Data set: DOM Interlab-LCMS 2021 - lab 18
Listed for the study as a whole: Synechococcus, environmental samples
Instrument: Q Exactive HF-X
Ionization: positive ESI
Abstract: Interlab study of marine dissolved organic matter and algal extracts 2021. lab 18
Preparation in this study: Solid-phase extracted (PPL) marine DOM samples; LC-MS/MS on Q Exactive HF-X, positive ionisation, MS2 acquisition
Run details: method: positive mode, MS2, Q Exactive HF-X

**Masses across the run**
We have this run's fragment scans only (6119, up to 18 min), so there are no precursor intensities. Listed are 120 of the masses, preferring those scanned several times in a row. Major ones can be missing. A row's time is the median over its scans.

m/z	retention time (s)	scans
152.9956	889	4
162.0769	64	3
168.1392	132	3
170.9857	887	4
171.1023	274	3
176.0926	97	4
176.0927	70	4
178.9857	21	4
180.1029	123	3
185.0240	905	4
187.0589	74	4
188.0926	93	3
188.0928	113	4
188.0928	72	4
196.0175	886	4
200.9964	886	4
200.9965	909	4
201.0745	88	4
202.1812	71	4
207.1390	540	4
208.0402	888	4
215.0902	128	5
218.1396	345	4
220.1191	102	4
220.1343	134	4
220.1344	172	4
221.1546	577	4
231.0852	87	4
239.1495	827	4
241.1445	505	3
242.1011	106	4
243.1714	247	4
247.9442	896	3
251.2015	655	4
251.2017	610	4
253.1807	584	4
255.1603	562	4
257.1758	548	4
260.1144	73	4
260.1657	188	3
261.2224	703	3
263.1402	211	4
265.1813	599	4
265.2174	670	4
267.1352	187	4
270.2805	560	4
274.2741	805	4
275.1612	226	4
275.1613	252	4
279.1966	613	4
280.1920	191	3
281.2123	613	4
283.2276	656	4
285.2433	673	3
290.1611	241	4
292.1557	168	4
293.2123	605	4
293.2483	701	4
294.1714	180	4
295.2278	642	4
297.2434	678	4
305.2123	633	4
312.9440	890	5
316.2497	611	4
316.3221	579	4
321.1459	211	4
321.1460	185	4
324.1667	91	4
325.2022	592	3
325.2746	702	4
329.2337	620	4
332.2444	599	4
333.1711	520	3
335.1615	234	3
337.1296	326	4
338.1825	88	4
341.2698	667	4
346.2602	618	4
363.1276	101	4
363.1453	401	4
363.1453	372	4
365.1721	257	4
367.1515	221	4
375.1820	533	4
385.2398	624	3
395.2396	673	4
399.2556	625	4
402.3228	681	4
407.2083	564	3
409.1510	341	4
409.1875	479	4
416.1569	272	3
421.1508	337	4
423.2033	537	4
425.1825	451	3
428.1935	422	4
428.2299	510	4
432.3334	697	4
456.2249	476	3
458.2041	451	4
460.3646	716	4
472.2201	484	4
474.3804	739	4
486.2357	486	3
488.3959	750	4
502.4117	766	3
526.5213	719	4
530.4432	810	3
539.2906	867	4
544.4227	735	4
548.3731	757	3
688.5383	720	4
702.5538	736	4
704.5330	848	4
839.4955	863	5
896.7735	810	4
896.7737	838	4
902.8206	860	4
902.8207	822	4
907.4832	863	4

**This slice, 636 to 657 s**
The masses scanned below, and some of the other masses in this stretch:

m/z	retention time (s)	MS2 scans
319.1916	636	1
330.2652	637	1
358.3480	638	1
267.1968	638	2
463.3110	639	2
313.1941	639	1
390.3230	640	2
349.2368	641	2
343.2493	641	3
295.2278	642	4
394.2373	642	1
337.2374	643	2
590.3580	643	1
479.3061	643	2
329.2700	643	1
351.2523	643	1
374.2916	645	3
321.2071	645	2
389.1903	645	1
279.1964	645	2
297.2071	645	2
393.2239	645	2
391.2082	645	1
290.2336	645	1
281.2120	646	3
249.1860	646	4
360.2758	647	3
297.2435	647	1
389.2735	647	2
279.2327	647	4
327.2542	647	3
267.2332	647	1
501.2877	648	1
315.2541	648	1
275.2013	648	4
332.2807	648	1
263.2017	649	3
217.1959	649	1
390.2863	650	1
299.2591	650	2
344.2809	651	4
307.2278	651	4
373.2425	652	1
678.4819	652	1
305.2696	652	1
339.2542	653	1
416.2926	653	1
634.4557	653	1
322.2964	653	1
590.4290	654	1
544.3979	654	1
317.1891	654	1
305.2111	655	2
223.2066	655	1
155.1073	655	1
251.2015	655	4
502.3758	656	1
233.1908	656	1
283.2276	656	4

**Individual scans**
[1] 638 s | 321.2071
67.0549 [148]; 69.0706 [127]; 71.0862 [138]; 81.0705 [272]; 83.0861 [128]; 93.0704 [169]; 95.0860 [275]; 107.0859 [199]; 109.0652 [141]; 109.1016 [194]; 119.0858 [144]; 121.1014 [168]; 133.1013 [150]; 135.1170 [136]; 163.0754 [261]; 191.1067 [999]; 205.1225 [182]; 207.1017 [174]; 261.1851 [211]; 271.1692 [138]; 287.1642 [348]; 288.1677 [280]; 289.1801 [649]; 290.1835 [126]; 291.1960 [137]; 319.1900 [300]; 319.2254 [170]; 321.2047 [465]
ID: Composition C19H29O4+; not identified further.
Annotated peaks: m/z 321.2047 precursor; m/z 291.1960 C18H27O3+; m/z 289.1801 C18H25O3+; m/z 287.1642 C18H23O3+; m/z 271.1692 C18H23O2+; m/z 261.1851 C17H25O2+; m/z 207.1017 C12H15O3+; m/z 205.1225 C13H17O2+; m/z 191.1067 C12H15O2+; m/z 163.0754 C10H11O2+; m/z 135.1170 C10H15+; m/z 133.1013 C10H13+; m/z 121.1014 C9H13+; m/z 119.0858 C9H11+; m/z 109.1016 C8H13+; m/z 109.0652 C7H9O+; m/z 107.0859 C8H11+; m/z 95.0860 C7H11+; m/z 93.0704 C7H9+; m/z 83.0861 C6H11+; m/z 81.0705 C6H9+; m/z 71.0862 C5H11+; m/z 69.0706 C5H9+; m/z 67.0549 C5H7+

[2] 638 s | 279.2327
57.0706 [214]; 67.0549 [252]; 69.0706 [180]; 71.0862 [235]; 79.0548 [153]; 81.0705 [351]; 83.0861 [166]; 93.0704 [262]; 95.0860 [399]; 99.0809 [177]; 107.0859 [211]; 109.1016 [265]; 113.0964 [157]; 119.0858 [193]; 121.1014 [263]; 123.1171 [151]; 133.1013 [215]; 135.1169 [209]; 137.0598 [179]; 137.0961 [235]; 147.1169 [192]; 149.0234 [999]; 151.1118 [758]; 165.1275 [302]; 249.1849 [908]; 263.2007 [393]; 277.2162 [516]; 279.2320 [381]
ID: Composition C18H31O2+; not identified further.
Annotated peaks: m/z 279.2320 precursor; m/z 263.2007 C17H27O2+; m/z 249.1849 C16H25O2+; m/z 165.1275 C11H17O+; m/z 151.1118 C10H15O+; m/z 147.1169 C11H15+; m/z 137.0961 C9H13O+; m/z 137.0598 C8H9O2+; m/z 135.1169 C10H15+; m/z 133.1013 C10H13+; m/z 123.1171 C9H15+; m/z 121.1014 C9H13+; m/z 119.0858 C9H11+; m/z 113.0964 C7H13O+; m/z 109.1016 C8H13+; m/z 107.0859 C8H11+; m/z 99.0809 C6H11O+; m/z 95.0860 C7H11+; m/z 93.0704 C7H9+; m/z 83.0861 C6H11+; m/z 81.0705 C6H9+; m/z 79.0548 C6H7+; m/z 71.0862 C5H11+; m/z 69.0706 C5H9+; m/z 67.0549 C5H7+; m/z 57.0706 C4H9+

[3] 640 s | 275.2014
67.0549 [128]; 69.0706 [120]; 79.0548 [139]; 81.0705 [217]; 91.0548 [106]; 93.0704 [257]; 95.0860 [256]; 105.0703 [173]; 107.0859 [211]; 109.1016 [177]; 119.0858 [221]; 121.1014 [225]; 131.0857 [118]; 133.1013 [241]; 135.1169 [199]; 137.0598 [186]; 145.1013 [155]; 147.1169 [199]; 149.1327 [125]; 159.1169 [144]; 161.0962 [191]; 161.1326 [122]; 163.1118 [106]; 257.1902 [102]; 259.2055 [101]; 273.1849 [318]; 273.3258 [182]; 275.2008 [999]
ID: Composition C18H27O2+; not identified further.
Annotated peaks: m/z 275.2008 precursor; m/z 257.1902 C18H25O+; m/z 163.1118 C11H15O+; m/z 161.1326 C12H17+; m/z 161.0962 C11H13O+; m/z 159.1169 C12H15+; m/z 149.1327 C11H17+; m/z 147.1169 C11H15+; m/z 145.1013 C11H13+; m/z 137.0598 C8H9O2+; m/z 135.1169 C10H15+; m/z 133.1013 C10H13+; m/z 131.0857 C10H11+; m/z 121.1014 C9H13+; m/z 119.0858 C9H11+; m/z 109.1016 C8H13+; m/z 107.0859 C8H11+; m/z 105.0703 C8H9+; m/z 95.0860 C7H11+; m/z 93.0704 C7H9+; m/z 91.0548 C7H7+; m/z 81.0705 C6H9+; m/z 79.0548 C6H7+; m/z 69.0706 C5H9+; m/z 67.0549 C5H7+

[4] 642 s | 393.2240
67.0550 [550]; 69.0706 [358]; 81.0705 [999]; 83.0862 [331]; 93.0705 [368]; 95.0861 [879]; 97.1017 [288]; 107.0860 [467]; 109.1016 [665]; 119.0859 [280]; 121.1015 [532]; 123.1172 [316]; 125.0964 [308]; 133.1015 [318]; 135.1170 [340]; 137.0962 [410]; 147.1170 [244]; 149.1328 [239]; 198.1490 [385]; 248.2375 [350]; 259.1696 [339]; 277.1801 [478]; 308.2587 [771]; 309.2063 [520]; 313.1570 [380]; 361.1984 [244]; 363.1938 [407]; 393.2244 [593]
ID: Neutral losses: CH4O to 361.1984. Low-mass fragments fit 149.1328 C11H17+, 147.1170 C11H15+, 135.1170 C10H15+, 133.1015 C10H13+, 123.1172 C9H15+, 121.1015 C9H13+, 119.0859 C9H11+, 109.1016 C8H13+, 107.0860 C8H11+, 97.1017 C7H13+, 95.0861 C7H11+, 93.0705 C7H9+, 83.0862 C6H11+, 81.0705 C6H9+, 69.0706 C5H9+, 67.0550 C5H7+.

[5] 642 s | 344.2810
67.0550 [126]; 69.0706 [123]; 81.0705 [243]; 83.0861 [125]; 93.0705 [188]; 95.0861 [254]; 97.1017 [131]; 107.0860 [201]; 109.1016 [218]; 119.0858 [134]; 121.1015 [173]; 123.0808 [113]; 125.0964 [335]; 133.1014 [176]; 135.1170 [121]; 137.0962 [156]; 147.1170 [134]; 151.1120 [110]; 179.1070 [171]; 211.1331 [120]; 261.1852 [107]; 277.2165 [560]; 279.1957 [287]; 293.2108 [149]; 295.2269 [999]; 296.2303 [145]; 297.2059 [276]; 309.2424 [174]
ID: Best ion formula, uncertain: C19H38NO4+.
Annotated peaks: m/z 309.2424 C19H33O3+; m/z 295.2269 C18H31O3+; m/z 277.2165 C18H29O2+; m/z 179.1070 C11H15O2+; m/z 151.1120 C10H15O+; m/z 147.1170 C11H15+; m/z 137.0962 C9H13O+; m/z 135.1170 C10H15+; m/z 133.1014 C10H13+; m/z 125.0964 C8H13O+; m/z 123.0808 C8H11O+; m/z 121.1015 C9H13+; m/z 119.0858 C9H11+; m/z 109.1016 C8H13+; m/z 107.0860 C8H11+; m/z 97.1017 C7H13+; m/z 95.0861 C7H11+; m/z 93.0705 C7H9+; m/z 83.0861 C6H11+; m/z 81.0705 C6H9+; m/z 69.0706 C5H9+; m/z 67.0550 C5H7+

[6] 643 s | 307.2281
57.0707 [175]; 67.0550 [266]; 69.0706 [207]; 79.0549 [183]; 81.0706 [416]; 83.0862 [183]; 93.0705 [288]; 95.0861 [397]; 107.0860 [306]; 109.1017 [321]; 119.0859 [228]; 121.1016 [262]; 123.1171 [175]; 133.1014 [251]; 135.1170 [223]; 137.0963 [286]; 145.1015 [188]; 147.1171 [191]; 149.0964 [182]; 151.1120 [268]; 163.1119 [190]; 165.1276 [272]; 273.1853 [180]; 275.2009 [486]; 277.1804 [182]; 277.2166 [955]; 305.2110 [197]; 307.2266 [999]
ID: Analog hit: FA 18:3;O | [M+H]+ | delta +12.0000 | +C. Formula C19H30O3, [M+H]+. Treat the relationship as a lead only.
Annotated peaks: m/z 307.2266 precursor; m/z 277.2166 C18H29O2+; m/z 165.1276 C11H17O+; m/z 163.1119 C11H15O+; m/z 151.1120 C10H15O+; m/z 149.0964 C10H13O+; m/z 147.1171 C11H15+; m/z 145.1015 C11H13+; m/z 137.0963 C9H13O+; m/z 135.1170 C10H15+; m/z 133.1014 C10H13+; m/z 123.1171 C9H15+; m/z 121.1016 C9H13+; m/z 119.0859 C9H11+; m/z 109.1017 C8H13+; m/z 107.0860 C8H11+; m/z 95.0861 C7H11+; m/z 93.0705 C7H9+; m/z 83.0862 C6H11+; m/z 81.0706 C6H9+; m/z 79.0549 C6H7+; m/z 69.0706 C5H9+; m/z 67.0550 C5H7+; m/z 57.0707 C4H9+

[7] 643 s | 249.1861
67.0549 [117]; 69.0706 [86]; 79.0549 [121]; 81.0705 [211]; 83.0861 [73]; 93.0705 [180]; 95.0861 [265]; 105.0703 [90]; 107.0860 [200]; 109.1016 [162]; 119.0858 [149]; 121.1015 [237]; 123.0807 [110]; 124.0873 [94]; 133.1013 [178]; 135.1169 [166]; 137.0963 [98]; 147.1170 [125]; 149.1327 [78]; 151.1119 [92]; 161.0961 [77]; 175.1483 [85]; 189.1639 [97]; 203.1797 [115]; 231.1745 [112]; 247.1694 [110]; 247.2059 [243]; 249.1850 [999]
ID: Composition C16H25O2+; not identified further. Possibly formed in the source.
Annotated peaks: m/z 249.1850 precursor; m/z 231.1745 C16H23O+; m/z 203.1797 C15H23+; m/z 189.1639 C14H21+; m/z 175.1483 C13H19+; m/z 161.0961 C11H13O+; m/z 151.1119 C10H15O+; m/z 149.1327 C11H17+; m/z 147.1170 C11H15+; m/z 137.0963 C9H13O+; m/z 135.1169 C10H15+; m/z 133.1013 C10H13+; m/z 123.0807 C8H11O+; m/z 121.1015 C9H13+; m/z 119.0858 C9H11+; m/z 109.1016 C8H13+; m/z 107.0860 C8H11+; m/z 105.0703 C8H9+; m/z 95.0861 C7H11+; m/z 93.0705 C7H9+; m/z 83.0861 C6H11+; m/z 81.0705 C6H9+; m/z 79.0549 C6H7+; m/z 69.0706 C5H9+; m/z 67.0549 C5H7+

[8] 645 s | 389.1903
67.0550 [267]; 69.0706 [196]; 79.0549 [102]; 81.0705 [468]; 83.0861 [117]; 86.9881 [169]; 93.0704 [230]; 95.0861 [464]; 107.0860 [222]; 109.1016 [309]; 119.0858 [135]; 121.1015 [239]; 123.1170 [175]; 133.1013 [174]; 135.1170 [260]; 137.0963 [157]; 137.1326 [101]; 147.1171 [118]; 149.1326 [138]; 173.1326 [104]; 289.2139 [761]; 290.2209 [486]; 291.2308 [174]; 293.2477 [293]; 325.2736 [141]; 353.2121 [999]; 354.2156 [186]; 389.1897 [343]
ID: Neutral losses: HCl to 353.2121. Low-mass fragments fit 173.1326 C13H17+, 149.1326 C11H17+, 147.1171 C11H15+, 137.1326 C10H17+, 135.1170 C10H15+, 133.1013 C10H13+, 123.1170 C9H15+, 121.1015 C9H13+, 119.0858 C9H11+, 109.1016 C8H13+, 107.0860 C8H11+, 95.0861 C7H11+, 93.0704 C7H9+, 83.0861 C6H11+, 81.0705 C6H9+, 79.0549 C6H7+, 69.0706 C5H9+, 67.0550 C5H7+.

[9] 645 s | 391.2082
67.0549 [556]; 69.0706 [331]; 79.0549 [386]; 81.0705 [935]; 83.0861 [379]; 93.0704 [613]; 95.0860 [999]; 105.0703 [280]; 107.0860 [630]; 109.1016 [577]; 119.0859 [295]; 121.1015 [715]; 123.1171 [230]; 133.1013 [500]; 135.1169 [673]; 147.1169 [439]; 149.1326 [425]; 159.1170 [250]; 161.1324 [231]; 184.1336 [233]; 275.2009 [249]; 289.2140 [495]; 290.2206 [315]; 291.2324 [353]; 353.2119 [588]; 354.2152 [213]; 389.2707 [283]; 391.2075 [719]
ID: Tentative formulas, best first: C17H31N2O8+ 0.21. Low-mass fragments fit 161.1324 C12H17+, 159.1170 C12H15+, 149.1326 C11H17+, 147.1169 C11H15+, 135.1169 C10H15+, 133.1013 C10H13+, 123.1171 C9H15+, 121.1015 C9H13+, 119.0859 C9H11+, 109.1016 C8H13+, 107.0860 C8H11+, 105.0703 C8H9+, 95.0860 C7H11+, 93.0704 C7H9+, 83.0861 C6H11+, 81.0705 C6H9+, 79.0549 C6H7+, 69.0706 C5H9+, 67.0549 C5H7+.

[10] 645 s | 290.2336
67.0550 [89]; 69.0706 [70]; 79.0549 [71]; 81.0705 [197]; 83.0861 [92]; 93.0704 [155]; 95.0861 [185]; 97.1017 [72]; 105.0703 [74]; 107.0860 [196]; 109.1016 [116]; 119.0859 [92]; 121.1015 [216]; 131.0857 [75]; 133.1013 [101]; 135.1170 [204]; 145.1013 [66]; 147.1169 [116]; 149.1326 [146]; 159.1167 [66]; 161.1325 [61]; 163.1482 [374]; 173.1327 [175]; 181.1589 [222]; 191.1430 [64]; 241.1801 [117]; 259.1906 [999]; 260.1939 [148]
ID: C15H32NO4+; most likely C15H28O4 as [M+NH4]+. No structure assigned. Likely class: Fatty Acyls.
Candidates for C15H28O4 [M+NH4]+, with the chance of each: Dimethyl brassylate, COC(=O)CCCCCCCCCCCC(=O)OC, p=0.27; not listed, p=0.73
Annotated peaks: m/z 259.1906 C14H27O4+; m/z 241.1801 C14H25O3+; m/z 191.1430 C13H19O+; m/z 181.1589 C12H21O+; m/z 173.1327 C13H17+; m/z 163.1482 C12H19+; m/z 161.1325 C12H17+; m/z 159.1167 C12H15+; m/z 149.1326 C11H17+; m/z 147.1169 C11H15+; m/z 145.1013 C11H13+; m/z 135.1170 C10H15+; m/z 133.1013 C10H13+; m/z 131.0857 C10H11+; m/z 121.1015 C9H13+; m/z 119.0859 C9H11+; m/z 109.1016 C8H13+; m/z 107.0860 C8H11+; m/z 105.0703 C8H9+; m/z 97.1017 C7H13+; m/z 95.0861 C7H11+; m/z 93.0704 C7H9+; m/z 83.0861 C6H11+; m/z 81.0705 C6H9+; m/z 79.0549 C6H7+; m/z 69.0706 C5H9+; m/z 67.0550 C5H7+

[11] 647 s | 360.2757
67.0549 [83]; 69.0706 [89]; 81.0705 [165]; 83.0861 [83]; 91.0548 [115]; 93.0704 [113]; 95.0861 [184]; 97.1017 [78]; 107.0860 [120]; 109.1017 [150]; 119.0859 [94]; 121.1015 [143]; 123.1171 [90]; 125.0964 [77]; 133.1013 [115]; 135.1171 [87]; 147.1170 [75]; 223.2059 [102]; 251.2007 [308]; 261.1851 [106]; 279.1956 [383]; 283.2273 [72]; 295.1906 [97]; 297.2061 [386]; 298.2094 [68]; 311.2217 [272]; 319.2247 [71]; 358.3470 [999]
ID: C19H38NO5+; most likely C19H34O5 as [M+NH4]+. No structure assigned.
Annotated peaks: m/z 311.2217 C18H31O4+; m/z 297.2061 C17H29O4+; m/z 283.2273 C17H31O3+; m/z 279.1956 C17H27O3+; m/z 261.1851 C17H25O2+; m/z 251.2007 C16H27O2+; m/z 223.2059 C15H27O+; m/z 147.1170 C11H15+; m/z 135.1171 C10H15+; m/z 133.1013 C10H13+; m/z 125.0964 C8H13O+; m/z 123.1171 C9H15+; m/z 121.1015 C9H13+; m/z 119.0859 C9H11+; m/z 109.1017 C8H13+; m/z 107.0860 C8H11+; m/z 97.1017 C7H13+; m/z 95.0861 C7H11+; m/z 93.0704 C7H9+; m/z 91.0548 C7H7+; m/z 83.0861 C6H11+; m/z 81.0705 C6H9+; m/z 69.0706 C5H9+; m/z 67.0549 C5H7+

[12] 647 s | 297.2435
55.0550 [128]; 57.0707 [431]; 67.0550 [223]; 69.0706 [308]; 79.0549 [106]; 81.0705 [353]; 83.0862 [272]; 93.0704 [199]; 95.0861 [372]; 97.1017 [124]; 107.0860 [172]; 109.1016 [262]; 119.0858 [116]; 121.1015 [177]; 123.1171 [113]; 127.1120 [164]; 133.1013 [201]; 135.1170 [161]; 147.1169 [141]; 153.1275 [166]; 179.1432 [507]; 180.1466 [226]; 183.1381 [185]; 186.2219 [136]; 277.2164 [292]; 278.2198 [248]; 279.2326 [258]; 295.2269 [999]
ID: Composition C18H33O3+; not identified further.
Annotated peaks: m/z 279.2326 C18H31O2+; m/z 183.1381 C11H19O2+; m/z 179.1432 C12H19O+; m/z 153.1275 C10H17O+; m/z 147.1169 C11H15+; m/z 135.1170 C10H15+; m/z 133.1013 C10H13+; m/z 127.1120 C8H15O+; m/z 123.1171 C9H15+; m/z 121.1015 C9H13+; m/z 119.0858 C9H11+; m/z 109.1016 C8H13+; m/z 107.0860 C8H11+; m/z 97.1017 C7H13+; m/z 95.0861 C7H11+; m/z 93.0704 C7H9+; m/z 83.0862 C6H11+; m/z 81.0705 C6H9+; m/z 79.0549 C6H7+; m/z 69.0706 C5H9+; m/z 67.0550 C5H7+; m/z 57.0707 C4H9+; m/z 55.0550 C4H7+

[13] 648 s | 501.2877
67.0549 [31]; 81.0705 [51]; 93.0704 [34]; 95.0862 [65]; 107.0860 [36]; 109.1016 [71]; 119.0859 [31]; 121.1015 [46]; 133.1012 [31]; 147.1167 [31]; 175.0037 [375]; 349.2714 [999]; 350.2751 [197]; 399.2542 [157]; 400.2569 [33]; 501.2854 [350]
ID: Low-mass fragments fit 109.1016 C8H13+, 95.0862 C7H11+, 81.0705 C6H9+.

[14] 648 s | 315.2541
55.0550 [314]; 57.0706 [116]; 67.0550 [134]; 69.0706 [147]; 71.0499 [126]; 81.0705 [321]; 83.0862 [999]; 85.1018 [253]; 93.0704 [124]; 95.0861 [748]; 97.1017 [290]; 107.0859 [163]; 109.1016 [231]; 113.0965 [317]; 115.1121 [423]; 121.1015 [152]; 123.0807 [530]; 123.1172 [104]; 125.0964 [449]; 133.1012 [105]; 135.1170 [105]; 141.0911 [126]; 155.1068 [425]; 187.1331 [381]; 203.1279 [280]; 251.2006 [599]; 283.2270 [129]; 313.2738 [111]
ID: C18H35O4+; most likely C18H34O4 as [M+H]+. No structure assigned.
Annotated peaks: m/z 283.2270 C17H31O3+; m/z 251.2006 C16H27O2+; m/z 203.1279 C10H19O4+; m/z 187.1331 C10H19O3+; m/z 155.1068 C9H15O2+; m/z 141.0911 C8H13O2+; m/z 135.1170 C10H15+; m/z 133.1012 C10H13+; m/z 125.0964 C8H13O+; m/z 123.1172 C9H15+; m/z 123.0807 C8H11O+; m/z 121.1015 C9H13+; m/z 115.1121 C7H15O+; m/z 113.0965 C7H13O+; m/z 109.1016 C8H13+; m/z 107.0859 C8H11+; m/z 97.1017 C7H13+; m/z 95.0861 C7H11+; m/z 93.0704 C7H9+; m/z 85.1018 C6H13+; m/z 83.0862 C6H11+; m/z 81.0705 C6H9+; m/z 71.0499 C4H7O+; m/z 69.0706 C5H9+; m/z 67.0550 C5H7+; m/z 57.0706 C4H9+; m/z 55.0550 C4H7+

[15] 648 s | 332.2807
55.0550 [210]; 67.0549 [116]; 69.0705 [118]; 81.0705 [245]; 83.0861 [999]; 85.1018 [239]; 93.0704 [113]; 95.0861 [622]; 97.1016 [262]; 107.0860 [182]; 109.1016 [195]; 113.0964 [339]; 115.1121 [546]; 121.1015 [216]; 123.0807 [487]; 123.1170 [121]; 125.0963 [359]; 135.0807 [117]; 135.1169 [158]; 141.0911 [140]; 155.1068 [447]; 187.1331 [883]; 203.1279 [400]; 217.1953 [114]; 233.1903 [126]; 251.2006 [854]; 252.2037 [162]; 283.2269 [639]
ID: Elutes with scan 14, and together they fit one molecule, C18H34O4, as [M+H]+ there and [M+NH4]+ here. That would make the ion C18H38NO4+.
Annotated peaks: m/z 283.2269 C17H31O3+; m/z 251.2006 C16H27O2+; m/z 233.1903 C16H25O+; m/z 217.1953 C16H25+; m/z 203.1279 C10H19O4+; m/z 187.1331 C10H19O3+; m/z 155.1068 C9H15O2+; m/z 141.0911 C8H13O2+; m/z 135.1169 C10H15+; m/z 135.0807 C9H11O+; m/z 125.0963 C8H13O+; m/z 123.1170 C9H15+; m/z 123.0807 C8H11O+; m/z 121.1015 C9H13+; m/z 115.1121 C7H15O+; m/z 113.0964 C7H13O+; m/z 109.1016 C8H13+; m/z 107.0860 C8H11+; m/z 97.1016 C7H13+; m/z 95.0861 C7H11+; m/z 93.0704 C7H9+; m/z 85.1018 C6H13+; m/z 83.0861 C6H11+; m/z 81.0705 C6H9+; m/z 69.0705 C5H9+; m/z 67.0549 C5H7+; m/z 55.0550 C4H7+

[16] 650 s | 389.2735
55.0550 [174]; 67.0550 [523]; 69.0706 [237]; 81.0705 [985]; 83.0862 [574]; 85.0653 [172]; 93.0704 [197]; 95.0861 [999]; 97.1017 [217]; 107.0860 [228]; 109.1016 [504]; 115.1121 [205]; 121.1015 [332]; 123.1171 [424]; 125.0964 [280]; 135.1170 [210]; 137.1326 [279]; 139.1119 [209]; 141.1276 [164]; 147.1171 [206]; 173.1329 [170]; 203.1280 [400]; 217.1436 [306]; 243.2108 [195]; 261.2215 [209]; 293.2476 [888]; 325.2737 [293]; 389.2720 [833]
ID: Tentative formulas, best first: C21H41O4S+ 0.44. Low-mass fragments fit 173.1329 C13H17+, 147.1171 C11H15+, 137.1326 C10H17+, 135.1170 C10H15+, 123.1171 C9H15+, 121.1015 C9H13+, 109.1016 C8H13+, 107.0860 C8H11+, 97.1017 C7H13+, 95.0861 C7H11+, 93.0704 C7H9+, 85.0653 C5H9O+, 83.0862 C6H11+, 81.0705 C6H9+, 69.0706 C5H9+, 67.0550 C5H7+, 55.0550 C4H7+.

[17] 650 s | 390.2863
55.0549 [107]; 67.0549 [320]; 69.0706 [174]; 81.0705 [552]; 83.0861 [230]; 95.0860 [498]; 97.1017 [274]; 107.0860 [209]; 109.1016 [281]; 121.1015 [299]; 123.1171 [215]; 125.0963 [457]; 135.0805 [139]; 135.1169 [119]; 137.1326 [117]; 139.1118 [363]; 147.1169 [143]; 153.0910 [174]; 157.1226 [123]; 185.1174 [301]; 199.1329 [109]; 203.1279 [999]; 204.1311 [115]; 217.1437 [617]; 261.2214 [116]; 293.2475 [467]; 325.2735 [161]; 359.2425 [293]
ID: Best ion formula, uncertain: C20H40NO6+.
Annotated peaks: m/z 359.2425 C19H35O6+; m/z 293.2475 C19H33O2+; m/z 261.2214 C18H29O+; m/z 217.1437 C11H21O4+; m/z 203.1279 C10H19O4+; m/z 199.1329 C11H19O3+; m/z 185.1174 C10H17O3+; m/z 157.1226 C9H17O2+; m/z 153.0910 C9H13O2+; m/z 147.1169 C11H15+; m/z 139.1118 C9H15O+; m/z 137.1326 C10H17+; m/z 135.1169 C10H15+; m/z 135.0805 C9H11O+; m/z 125.0963 C8H13O+; m/z 123.1171 C9H15+; m/z 121.1015 C9H13+; m/z 109.1016 C8H13+; m/z 107.0860 C8H11+; m/z 97.1017 C7H13+; m/z 95.0860 C7H11+; m/z 83.0861 C6H11+; m/z 81.0705 C6H9+; m/z 69.0706 C5H9+; m/z 67.0549 C5H7+; m/z 55.0549 C4H7+

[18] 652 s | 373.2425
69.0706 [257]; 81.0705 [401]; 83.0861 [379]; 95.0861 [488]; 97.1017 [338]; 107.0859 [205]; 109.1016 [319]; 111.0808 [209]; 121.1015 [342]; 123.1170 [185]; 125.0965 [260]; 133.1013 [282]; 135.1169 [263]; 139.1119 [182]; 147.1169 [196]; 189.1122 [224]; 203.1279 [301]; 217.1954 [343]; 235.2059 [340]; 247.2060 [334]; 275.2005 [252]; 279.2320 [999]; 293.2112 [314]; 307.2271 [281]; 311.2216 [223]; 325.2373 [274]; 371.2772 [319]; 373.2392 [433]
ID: Best ion formula, uncertain: C20H37O4S+.
Annotated peaks: m/z 373.2392 precursor; m/z 325.2373 C19H33O4+; m/z 311.2216 C18H31O4+; m/z 307.2271 C19H31O3+; m/z 293.2112 C18H29O3+; m/z 279.2320 C18H31O2+; m/z 275.2005 C18H27O2+; m/z 247.2060 C17H27O+; m/z 235.2059 C16H27O+; m/z 217.1954 C16H25+; m/z 203.1279 C10H19O4+; m/z 189.1122 C9H17O4+; m/z 147.1169 C11H15+; m/z 139.1119 C9H15O+; m/z 135.1169 C10H15+; m/z 133.1013 C10H13+; m/z 125.0965 C8H13O+; m/z 123.1170 C9H15+; m/z 121.1015 C9H13+; m/z 111.0808 C7H11O+; m/z 109.1016 C8H13+; m/z 107.0859 C8H11+; m/z 97.1017 C7H13+; m/z 95.0861 C7H11+; m/z 83.0861 C6H11+; m/z 81.0705 C6H9+; m/z 69.0706 C5H9+

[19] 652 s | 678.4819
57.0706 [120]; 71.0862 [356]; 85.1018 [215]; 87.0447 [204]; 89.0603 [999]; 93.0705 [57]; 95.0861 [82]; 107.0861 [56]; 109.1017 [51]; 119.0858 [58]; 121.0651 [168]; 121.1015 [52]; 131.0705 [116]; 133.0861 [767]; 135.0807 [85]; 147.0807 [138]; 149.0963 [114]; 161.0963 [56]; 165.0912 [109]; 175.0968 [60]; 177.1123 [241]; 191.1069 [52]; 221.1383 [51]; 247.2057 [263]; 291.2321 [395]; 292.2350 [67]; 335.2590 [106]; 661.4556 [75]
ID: [M+NH4]+ of C35H64O11; a weak lead is CCCCCCCCCc1ccc(OCCOCCOCCOCCOCCOCCOCCOCCOCCOCCO)cc1 or something close to it.
Candidates for C35H64O11 [M+NH4]+, with the chance of each: CCCCCCCCCc1ccc(OCCOCCOCCOCCOCCOCCOCCOCCOCCOCCO)cc1, p=0.17; CCCCCCC(C)(C)c1ccc(OCCOCCOCCOCCOCCOCCOCCOCCOCCOCCO)cc1, p=0.14; CC(C)CC(C)CC(C)c1ccc(OCCOCCOCCOCCOCCOCCOCCOCCOCCOCCO)cc1, p=0.06; not listed, p=0.63
Annotated peaks: m/z 661.4556 C35H65O11+; m/z 335.2590 C21H35O3+; m/z 291.2321 C19H31O2+; m/z 247.2057 C17H27O+; m/z 221.1383 C10H21O5+; m/z 191.1069 C12H15O2+; m/z 177.1123 C8H17O4+; m/z 175.0968 C8H15O4+; m/z 165.0912 C10H13O2+; m/z 161.0963 C11H13O+; m/z 149.0963 C10H13O+; m/z 147.0807 C10H11O+; m/z 135.0807 C9H11O+; m/z 133.0861 C6H13O3+; m/z 131.0705 C6H11O3+; m/z 121.1015 C9H13+; m/z 121.0651 C8H9O+; m/z 119.0858 C9H11+; m/z 109.1017 C8H13+; m/z 107.0861 C8H11+; m/z 95.0861 C7H11+; m/z 93.0705 C7H9+; m/z 89.0603 C4H9O2+; m/z 87.0447 C4H7O2+; m/z 85.1018 C6H13+; m/z 71.0862 C5H11+; m/z 57.0706 C4H9+

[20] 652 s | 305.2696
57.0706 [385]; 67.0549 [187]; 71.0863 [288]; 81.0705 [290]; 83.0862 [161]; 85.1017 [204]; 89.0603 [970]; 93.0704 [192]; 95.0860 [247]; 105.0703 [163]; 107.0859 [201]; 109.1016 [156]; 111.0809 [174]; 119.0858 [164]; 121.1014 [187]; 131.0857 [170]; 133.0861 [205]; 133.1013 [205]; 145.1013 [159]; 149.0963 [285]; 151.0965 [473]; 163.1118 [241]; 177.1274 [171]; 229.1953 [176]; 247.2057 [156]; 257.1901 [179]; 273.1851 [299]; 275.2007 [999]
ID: Composition C17H37O4+; not identified further. Likely class: Organooxygen compounds.
Annotated peaks: m/z 151.0965 C6H15O4+; m/z 133.1013 C10H13+; m/z 121.1014 C9H13+; m/z 119.0858 C9H11+; m/z 111.0809 C7H11O+; m/z 109.1016 C8H13+; m/z 107.0859 C8H11+; m/z 105.0703 C8H9+; m/z 95.0860 C7H11+; m/z 93.0704 C7H9+; m/z 85.1017 C6H13+; m/z 83.0862 C6H11+; m/z 81.0705 C6H9+; m/z 71.0863 C5H11+; m/z 67.0549 C5H7+; m/z 57.0706 C4H9+

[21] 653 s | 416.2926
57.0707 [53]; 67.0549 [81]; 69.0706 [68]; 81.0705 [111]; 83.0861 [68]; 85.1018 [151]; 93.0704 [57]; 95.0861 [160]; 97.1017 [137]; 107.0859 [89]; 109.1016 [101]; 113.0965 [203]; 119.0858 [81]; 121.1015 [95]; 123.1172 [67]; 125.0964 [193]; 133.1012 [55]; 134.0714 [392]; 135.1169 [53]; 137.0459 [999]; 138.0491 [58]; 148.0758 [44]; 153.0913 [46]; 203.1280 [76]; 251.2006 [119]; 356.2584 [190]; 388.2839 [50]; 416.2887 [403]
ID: Low-mass fragments fit 135.1169 C10H15+, 134.0714 C7H8N3+, 133.1012 C10H13+, 123.1172 C9H15+, 121.1015 C9H13+, 119.0858 C9H11+, 113.0965 C7H13O+, 109.1016 C8H13+, 107.0859 C8H11+, 97.1017 C7H13+, 95.0861 C7H11+, 93.0704 C7H9+, 85.1018 C6H13+, 83.0861 C6H11+, 81.0705 C6H9+, 69.0706 C5H9+, 67.0549 C5H7+, 57.0707 C4H9+.

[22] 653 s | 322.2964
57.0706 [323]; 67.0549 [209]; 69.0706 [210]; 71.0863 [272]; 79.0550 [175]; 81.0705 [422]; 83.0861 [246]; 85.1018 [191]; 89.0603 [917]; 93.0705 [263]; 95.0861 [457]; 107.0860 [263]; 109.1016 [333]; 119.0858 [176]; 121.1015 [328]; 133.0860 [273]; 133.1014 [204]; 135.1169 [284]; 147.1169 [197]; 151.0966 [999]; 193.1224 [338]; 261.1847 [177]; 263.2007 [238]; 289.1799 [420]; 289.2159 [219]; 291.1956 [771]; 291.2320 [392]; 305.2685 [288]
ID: C17H40NO4+; most likely C17H36O4 as [M+NH4]+. No structure assigned.
Annotated peaks: m/z 305.2685 C17H37O4+; m/z 151.0966 C6H15O4+; m/z 147.1169 C11H15+; m/z 135.1169 C10H15+; m/z 133.1014 C10H13+; m/z 121.1015 C9H13+; m/z 119.0858 C9H11+; m/z 109.1016 C8H13+; m/z 107.0860 C8H11+; m/z 95.0861 C7H11+; m/z 93.0705 C7H9+; m/z 85.1018 C6H13+; m/z 83.0861 C6H11+; m/z 81.0705 C6H9+; m/z 79.0550 C6H7+; m/z 71.0863 C5H11+; m/z 69.0706 C5H9+; m/z 67.0549 C5H7+; m/z 57.0706 C4H9+

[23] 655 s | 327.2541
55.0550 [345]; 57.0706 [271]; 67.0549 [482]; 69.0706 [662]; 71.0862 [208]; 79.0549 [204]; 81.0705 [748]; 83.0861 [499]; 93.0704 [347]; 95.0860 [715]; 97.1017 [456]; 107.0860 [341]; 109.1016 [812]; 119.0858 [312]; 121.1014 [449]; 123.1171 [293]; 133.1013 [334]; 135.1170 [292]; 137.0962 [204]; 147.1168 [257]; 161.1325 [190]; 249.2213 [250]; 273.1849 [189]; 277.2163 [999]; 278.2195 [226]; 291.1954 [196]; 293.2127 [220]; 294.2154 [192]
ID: Best ion formula, uncertain: C19H35O4+.
Annotated peaks: m/z 293.2127 C18H29O3+; m/z 277.2163 C18H29O2+; m/z 249.2213 C17H29O+; m/z 161.1325 C12H17+; m/z 147.1168 C11H15+; m/z 137.0962 C9H13O+; m/z 135.1170 C10H15+; m/z 133.1013 C10H13+; m/z 123.1171 C9H15+; m/z 121.1014 C9H13+; m/z 119.0858 C9H11+; m/z 109.1016 C8H13+; m/z 107.0860 C8H11+; m/z 97.1017 C7H13+; m/z 95.0860 C7H11+; m/z 93.0704 C7H9+; m/z 83.0861 C6H11+; m/z 81.0705 C6H9+; m/z 79.0549 C6H7+; m/z 71.0862 C5H11+; m/z 69.0706 C5H9+; m/z 67.0549 C5H7+; m/z 57.0706 C4H9+; m/z 55.0550 C4H7+

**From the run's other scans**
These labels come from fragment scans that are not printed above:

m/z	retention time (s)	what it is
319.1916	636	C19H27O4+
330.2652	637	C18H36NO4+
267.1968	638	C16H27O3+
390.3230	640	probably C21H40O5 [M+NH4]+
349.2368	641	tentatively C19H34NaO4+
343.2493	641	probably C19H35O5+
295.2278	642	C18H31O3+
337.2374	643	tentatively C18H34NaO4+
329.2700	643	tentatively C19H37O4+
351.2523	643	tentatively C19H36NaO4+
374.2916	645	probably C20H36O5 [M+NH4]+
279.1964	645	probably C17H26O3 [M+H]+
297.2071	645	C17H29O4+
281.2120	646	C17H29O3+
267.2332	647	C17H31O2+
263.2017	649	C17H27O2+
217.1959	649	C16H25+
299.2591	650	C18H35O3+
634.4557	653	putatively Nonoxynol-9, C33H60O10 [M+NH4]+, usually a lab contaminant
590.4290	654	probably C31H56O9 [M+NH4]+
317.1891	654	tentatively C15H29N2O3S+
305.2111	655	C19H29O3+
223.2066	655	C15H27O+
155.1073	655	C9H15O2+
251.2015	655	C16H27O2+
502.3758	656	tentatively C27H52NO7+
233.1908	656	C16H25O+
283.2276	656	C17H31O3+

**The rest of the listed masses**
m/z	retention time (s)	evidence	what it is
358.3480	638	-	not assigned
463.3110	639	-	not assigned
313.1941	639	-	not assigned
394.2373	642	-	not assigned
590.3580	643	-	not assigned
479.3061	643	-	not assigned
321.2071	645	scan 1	C19H29O4+
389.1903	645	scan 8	not assigned
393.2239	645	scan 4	not assigned
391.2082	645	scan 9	not assigned
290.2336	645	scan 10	probably C15H28O4 [M+NH4]+
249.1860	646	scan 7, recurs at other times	C16H25O2+ (perhaps background, or a peak's tail)
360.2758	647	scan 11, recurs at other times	probably C19H34O5 [M+NH4]+ (perhaps background, or a peak's tail)
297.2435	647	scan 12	C18H33O3+
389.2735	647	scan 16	not assigned
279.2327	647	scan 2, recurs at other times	C18H31O2+ (perhaps background, or a peak's tail)
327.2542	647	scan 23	tentatively C19H35O4+
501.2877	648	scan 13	not assigned
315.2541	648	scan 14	probably C18H34O4 [M+H]+
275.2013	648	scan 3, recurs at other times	C18H27O2+ (perhaps background, or a peak's tail)
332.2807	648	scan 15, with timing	probably [M+NH4]+ of the molecule that gives 315.2541 (C18H34O4)
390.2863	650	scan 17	tentatively C20H40NO6+
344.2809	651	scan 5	tentatively C19H38NO4+
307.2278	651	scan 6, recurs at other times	probably C19H30O3 [M+H]+ (perhaps background, or a peak's tail)
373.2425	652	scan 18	tentatively C20H37O4S+
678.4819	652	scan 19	tentatively CCCCCCCCCc1ccc(OCCOCCOCCOCCOCCOCCOCCOCCOCCOCCO)cc1 or an isomer, C35H64O11 [M+NH4]+, usually a lab contaminant
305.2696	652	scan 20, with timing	probably [M+H]+ of the molecule that gives 322.2964 (C17H36O4)
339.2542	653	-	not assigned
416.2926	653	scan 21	not assigned
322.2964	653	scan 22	probably C17H36O4 [M+NH4]+
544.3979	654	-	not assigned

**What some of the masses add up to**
- At 648 s, 2 masses probably come from one molecule, C18H34O4: 315.2541 [M+H]+ and 332.2807 [M+NH4]+.
- At 653 s, 2 masses probably come from one molecule, C17H36O4: 322.2964 [M+NH4]+ and 305.2696 [M+H]+.